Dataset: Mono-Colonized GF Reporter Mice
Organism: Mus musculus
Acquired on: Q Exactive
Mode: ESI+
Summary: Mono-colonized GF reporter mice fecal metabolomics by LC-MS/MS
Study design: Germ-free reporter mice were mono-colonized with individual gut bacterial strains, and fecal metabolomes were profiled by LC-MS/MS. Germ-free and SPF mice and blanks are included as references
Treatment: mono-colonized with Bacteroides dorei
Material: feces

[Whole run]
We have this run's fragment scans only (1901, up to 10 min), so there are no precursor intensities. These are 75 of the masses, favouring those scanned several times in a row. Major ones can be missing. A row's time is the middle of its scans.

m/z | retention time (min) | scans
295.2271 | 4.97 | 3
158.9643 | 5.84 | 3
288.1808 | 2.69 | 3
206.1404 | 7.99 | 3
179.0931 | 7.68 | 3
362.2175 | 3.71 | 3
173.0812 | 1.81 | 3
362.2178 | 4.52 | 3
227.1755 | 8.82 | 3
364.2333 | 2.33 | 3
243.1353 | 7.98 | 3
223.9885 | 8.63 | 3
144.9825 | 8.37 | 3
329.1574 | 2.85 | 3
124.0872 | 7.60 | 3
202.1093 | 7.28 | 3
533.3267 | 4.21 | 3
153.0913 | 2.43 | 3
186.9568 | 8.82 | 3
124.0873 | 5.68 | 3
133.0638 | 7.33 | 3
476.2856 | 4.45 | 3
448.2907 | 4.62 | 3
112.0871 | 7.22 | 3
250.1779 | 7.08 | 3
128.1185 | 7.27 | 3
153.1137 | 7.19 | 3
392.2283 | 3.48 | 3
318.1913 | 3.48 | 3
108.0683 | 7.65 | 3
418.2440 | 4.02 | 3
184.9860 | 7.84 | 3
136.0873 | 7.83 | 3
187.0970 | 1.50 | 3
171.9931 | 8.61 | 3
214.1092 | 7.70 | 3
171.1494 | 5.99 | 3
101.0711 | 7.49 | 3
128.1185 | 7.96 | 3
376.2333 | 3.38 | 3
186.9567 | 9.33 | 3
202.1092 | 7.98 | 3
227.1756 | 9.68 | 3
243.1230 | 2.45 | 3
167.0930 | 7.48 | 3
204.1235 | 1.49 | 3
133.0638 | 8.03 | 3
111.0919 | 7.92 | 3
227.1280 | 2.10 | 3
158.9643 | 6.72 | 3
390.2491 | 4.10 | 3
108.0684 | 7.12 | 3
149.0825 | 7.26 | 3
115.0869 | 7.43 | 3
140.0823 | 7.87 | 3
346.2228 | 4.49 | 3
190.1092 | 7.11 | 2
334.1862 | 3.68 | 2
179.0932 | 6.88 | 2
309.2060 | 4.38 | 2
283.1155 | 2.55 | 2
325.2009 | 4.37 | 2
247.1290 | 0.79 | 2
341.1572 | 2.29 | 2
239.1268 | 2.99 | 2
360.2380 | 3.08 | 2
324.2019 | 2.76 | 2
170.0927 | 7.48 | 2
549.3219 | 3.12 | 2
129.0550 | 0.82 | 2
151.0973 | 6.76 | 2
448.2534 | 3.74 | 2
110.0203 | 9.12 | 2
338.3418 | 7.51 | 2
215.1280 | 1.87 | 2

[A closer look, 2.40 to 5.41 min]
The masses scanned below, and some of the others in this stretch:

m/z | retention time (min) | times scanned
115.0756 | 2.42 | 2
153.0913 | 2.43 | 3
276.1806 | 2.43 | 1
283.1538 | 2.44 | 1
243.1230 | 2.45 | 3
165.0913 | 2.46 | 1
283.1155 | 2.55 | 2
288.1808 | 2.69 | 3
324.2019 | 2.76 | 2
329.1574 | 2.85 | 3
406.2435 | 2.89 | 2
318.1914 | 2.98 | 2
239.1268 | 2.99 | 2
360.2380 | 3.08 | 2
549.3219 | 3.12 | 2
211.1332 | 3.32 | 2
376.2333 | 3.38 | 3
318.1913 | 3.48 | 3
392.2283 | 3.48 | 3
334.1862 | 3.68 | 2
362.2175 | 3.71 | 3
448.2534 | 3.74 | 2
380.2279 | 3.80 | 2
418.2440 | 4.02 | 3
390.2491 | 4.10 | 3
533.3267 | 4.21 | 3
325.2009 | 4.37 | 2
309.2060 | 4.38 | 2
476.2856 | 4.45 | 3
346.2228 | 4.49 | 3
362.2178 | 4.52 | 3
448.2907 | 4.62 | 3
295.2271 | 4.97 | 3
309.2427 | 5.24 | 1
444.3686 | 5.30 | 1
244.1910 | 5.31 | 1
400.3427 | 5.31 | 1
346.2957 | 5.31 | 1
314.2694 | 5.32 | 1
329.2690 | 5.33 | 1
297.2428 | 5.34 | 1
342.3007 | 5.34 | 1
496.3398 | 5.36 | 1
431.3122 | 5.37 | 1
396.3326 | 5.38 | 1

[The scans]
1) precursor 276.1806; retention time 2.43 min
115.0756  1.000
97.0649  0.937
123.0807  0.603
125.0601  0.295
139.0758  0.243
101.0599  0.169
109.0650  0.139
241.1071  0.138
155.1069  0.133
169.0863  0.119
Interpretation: Likely formula C13H22O5 ([M+NH4]+, ion C13H26NO5+).
Fragment ions: 155.1069 C9H15O2+; 139.0758 C8H11O2+; 125.0601 C7H9O2+; 115.0756 C6H11O2+; 109.0650 C7H9O+; 101.0599 C5H9O2+; 97.0649 C6H9O+

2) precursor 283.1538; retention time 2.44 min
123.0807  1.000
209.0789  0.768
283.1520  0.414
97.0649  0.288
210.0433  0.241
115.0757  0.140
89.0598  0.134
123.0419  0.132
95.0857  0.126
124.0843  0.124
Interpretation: Composition C15H23O5+; not identified further. This scan alone may not settle the call.
Fragment ions: 283.1520 precursor; 115.0757 C6H11O2+; 97.0649 C6H9O+; 95.0857 C7H11+; 89.0598 C4H9O2+

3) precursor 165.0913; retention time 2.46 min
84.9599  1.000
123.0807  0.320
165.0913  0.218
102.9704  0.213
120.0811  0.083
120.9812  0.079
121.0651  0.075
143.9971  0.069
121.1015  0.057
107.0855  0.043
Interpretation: Composition C10H13O2+; not identified further. Much of the strong signal is not assigned to this ion.

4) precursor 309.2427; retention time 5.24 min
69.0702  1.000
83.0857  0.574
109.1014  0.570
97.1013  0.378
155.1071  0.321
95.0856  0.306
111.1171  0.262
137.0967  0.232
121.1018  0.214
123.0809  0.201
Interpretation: Composition C19H33O3+; not identified further.
Fragment ions: 155.1071 C9H15O2+; 137.0967 C9H13O+; 111.1171 C8H15+; 109.1014 C8H13+; 97.1013 C7H13+; 95.0856 C7H11+; 83.0857 C6H11+; 69.0702 C5H9+

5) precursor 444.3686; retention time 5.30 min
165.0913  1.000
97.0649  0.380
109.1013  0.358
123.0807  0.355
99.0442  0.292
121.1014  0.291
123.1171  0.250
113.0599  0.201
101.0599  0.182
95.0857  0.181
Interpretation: Tentative composition C25H50NO5+. This ion alone may not settle the call.
Fragment ions: 165.0913 C10H13O2+; 123.1171 C9H15+; 113.0599 C6H9O2+; 109.1013 C8H13+; 101.0599 C5H9O2+; 99.0442 C5H7O2+; 97.0649 C6H9O+; 95.0857 C7H11+

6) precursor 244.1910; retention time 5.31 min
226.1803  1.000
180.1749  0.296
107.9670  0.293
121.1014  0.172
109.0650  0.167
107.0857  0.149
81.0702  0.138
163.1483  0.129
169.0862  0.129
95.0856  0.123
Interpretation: Likely formula C13H25NO3 ([M+H]+, ion C13H26NO3+).
Fragment ions: 226.1803 C13H24NO2+ (loss of H2O); 180.1749 C12H22N+ (loss of CH2O2 + H2O); 163.1483 C12H19+; 109.0650 C7H9O+; 107.0857 C8H11+; 95.0856 C7H11+; 81.0702 C6H9+
Candidates for C13H25NO3 [M+H]+, with the chance of each: 13-amino-13-oxotridecanoic acid, NC(=O)CCCCCCCCCCCC(=O)O (in silico), p=13%; N-Undecanoylglycine, CCCCCCCCCCC(=O)NCC(=O)O, p=5%; none of these, p=82%

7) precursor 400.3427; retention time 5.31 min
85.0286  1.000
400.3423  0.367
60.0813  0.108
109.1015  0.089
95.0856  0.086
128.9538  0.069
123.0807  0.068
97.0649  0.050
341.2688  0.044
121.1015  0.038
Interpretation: Lipid: CAR 16:0 (C23H45NO4, [M+H]+).
Fragment ions: 400.3423 precursor; 341.2688 C20H37O4+ (loss of C3H9N); 109.1015 C8H13+; 97.0649 C6H9O+; 95.0856 C7H11+; 85.0286 C4H5O2+; 60.0813 C3H10N+

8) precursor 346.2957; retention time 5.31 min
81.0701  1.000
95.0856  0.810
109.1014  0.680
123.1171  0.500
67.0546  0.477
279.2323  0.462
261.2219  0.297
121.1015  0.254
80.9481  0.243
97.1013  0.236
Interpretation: Likely formula C19H36O4 ([M+NH4]+, ion C19H40NO4+).
Fragment ions: 279.2323 C18H31O2+; 261.2219 C18H29O+; 123.1171 C9H15+; 109.1014 C8H13+; 97.1013 C7H13+; 95.0856 C7H11+; 81.0701 C6H9+; 67.0546 C5H7+

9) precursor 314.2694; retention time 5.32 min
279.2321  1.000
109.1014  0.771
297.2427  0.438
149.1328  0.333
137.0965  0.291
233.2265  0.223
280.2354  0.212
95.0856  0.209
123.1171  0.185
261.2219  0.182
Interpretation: Composition C18H36NO3+; not identified further.
Fragment ions: 297.2427 C18H33O3+ (loss of NH3); 279.2321 C18H31O2+ (loss of H2O + NH3); 261.2219 C18H29O+ (loss of 2 H2O + NH3); 233.2265 C17H29+; 149.1328 C11H17+; 137.0965 C9H13O+; 123.1171 C9H15+; 109.1014 C8H13+; 95.0856 C7H11+

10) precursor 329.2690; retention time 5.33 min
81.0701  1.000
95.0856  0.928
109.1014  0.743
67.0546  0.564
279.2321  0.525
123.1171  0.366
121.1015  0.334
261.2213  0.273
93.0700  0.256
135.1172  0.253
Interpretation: Comes out with scan 8, and the two masses fit one molecule, C19H36O4, as [M+NH4]+ there and [M+H]+ here. That would make the ion C19H37O4+.
Fragment ions: 279.2321 C18H31O2+; 261.2213 C18H29O+; 135.1172 C10H15+; 123.1171 C9H15+; 109.1014 C8H13+; 95.0856 C7H11+; 93.0700 C7H9+; 81.0701 C6H9+; 67.0546 C5H7+

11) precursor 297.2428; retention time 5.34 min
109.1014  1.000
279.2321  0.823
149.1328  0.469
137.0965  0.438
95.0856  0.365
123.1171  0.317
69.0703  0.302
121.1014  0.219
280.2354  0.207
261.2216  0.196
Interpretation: Composition C18H33O3+; not identified further.
Fragment ions: 279.2321 C18H31O2+ (loss of H2O); 261.2216 C18H29O+ (loss of 2 H2O); 149.1328 C11H17+; 137.0965 C9H13O+; 123.1171 C9H15+; 109.1014 C8H13+; 95.0856 C7H11+; 69.0703 C5H9+

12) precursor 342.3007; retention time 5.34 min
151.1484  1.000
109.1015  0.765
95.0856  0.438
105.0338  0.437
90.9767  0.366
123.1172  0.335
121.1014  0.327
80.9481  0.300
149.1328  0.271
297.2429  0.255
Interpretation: Likely formula C20H36O3 ([M+NH4]+, ion C20H40NO3+).
Fragment ions: 297.2429 C18H33O3+ (loss of C2H7N); 151.1484 C11H19+; 149.1328 C11H17+; 123.1172 C9H15+; 109.1015 C8H13+; 105.0338 C7H5O+; 95.0856 C7H11+

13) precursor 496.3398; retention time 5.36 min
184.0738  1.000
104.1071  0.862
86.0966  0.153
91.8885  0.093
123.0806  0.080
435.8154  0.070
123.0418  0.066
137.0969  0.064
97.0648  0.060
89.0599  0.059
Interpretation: Fragments are those of a lysophosphatidylcholine. Mass fits LPC 16:0, C24H50NO7P, as [M+H]+. Branching and the place of the chain on the backbone are not determined.
Fragment ions: 184.0738 C5H15NO4P+; 137.0969 C9H13O+; 104.1071 C5H14NO+; 97.0648 C6H9O+; 86.0966 C5H12N+

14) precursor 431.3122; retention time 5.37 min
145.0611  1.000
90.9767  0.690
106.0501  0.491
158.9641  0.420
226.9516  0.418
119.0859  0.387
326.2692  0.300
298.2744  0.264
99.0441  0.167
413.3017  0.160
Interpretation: Likely formula C22H42N2O6 ([M+H]+, ion C22H43N2O6+).
Fragment ions: 413.3017 C22H41N2O5+ (loss of H2O); 326.2692 C19H36NO3+; 298.2744 C18H36NO2+; 145.0611 C5H9N2O3+; 119.0859 C9H11+; 106.0501 C3H8NO3+; 99.0441 C5H7O2+
Candidates for C22H42N2O6 [M+H]+, with the chance of each: N-3-hydroxy-13-methyl-hexadecanoyl glycyl-serine, CC(C)CCCCCCCCCCCC(O)CC(=O)NCC(=O)NC(CO)C(=O)O, p=28%; CCCCCCCCCCCCCCC(O)CC(=O)NCC(=O)NC(CO)C(=O)O (in silico), p=3%; none of these, p=69%

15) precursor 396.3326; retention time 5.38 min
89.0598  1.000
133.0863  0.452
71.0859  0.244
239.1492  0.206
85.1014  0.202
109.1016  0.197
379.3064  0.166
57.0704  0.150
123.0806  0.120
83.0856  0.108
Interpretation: Likely formula C20H42O6 ([M+NH4]+, ion C20H46NO6+).
Fragment ions: 379.3064 C20H43O6+ (loss of NH3); 239.1492 C10H23O6+; 133.0863 C6H13O3+; 109.1016 C8H13+; 89.0598 C4H9O2+; 85.1014 C6H13+; 83.0856 C6H11+; 71.0859 C5H11+; 57.0704 C4H9+
Candidates for C20H42O6 [M+NH4]+, with the chance of each: 2-[2-[2-[2-(2-decoxyethoxy)ethoxy]ethoxy]ethoxy]ethanol, CCCCCCCCCCOCCOCCOCCOCCOCCO, p=52%; CCCCC(C)CCCCOCCOCCOCCOCCOCCO, p=6%; CCCCCCC(C)CCOCCOCCOCCOCCOCCO, p=5%; CC(C)CCCCCCCOCCOCCOCCOCCOCCO, p=4%; CCCCCC(C)CCCOCCOCCOCCOCCOCCO, p=4%; none of these, p=29%

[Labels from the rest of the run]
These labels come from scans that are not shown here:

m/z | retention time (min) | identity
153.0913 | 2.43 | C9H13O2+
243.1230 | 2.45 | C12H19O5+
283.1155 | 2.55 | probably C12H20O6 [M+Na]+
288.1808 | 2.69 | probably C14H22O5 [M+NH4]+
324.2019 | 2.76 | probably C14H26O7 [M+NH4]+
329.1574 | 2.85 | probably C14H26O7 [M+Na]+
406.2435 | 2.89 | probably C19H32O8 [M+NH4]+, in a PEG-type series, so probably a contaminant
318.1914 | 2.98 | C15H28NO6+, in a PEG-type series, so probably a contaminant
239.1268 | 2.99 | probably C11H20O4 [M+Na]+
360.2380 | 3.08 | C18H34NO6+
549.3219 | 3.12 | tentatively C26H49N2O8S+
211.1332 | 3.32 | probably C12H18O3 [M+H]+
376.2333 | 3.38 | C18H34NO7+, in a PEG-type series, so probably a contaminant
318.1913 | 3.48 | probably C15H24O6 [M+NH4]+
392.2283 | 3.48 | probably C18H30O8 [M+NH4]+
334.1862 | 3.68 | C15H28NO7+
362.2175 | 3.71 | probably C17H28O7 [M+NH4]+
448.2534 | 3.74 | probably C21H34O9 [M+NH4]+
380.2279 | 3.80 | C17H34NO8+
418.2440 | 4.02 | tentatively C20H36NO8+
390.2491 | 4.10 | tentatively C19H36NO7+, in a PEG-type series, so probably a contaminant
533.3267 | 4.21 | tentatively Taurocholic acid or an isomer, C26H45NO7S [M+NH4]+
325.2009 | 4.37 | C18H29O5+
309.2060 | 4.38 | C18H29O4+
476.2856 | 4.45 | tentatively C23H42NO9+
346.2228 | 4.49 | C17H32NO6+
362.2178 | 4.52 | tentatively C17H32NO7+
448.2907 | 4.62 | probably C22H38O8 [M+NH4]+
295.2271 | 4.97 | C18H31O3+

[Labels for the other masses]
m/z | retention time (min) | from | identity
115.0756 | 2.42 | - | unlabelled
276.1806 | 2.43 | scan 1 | probably C13H22O5 [M+NH4]+
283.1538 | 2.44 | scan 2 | probably C15H23O5+
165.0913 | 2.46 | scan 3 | probably C10H13O2+ (the spectrum may be mixed)
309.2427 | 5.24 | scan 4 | C19H33O3+
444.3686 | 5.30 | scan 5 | tentatively C25H50NO5+
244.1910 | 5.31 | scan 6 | probably C13H25NO3 [M+H]+
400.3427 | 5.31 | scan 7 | CAR 16:0, C23H45NO4 [M+H]+
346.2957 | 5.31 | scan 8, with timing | probably [M+NH4]+ of the molecule that gives 329.2690 (C19H36O4)
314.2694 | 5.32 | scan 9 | C18H36NO3+
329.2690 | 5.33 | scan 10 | probably C19H36O4 [M+H]+
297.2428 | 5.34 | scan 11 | C18H33O3+
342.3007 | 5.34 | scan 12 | probably C20H36O3 [M+NH4]+
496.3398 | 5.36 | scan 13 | LPC 16:0, C24H50NO7P [M+H]+
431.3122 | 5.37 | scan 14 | probably C22H42N2O6 [M+H]+
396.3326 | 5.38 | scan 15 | probably C20H42O6 [M+NH4]+

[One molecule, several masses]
- At 5.33 min, 2 masses probably come from one molecule, C19H36O4: 329.2690 [M+H]+ and 346.2957 [M+NH4]+.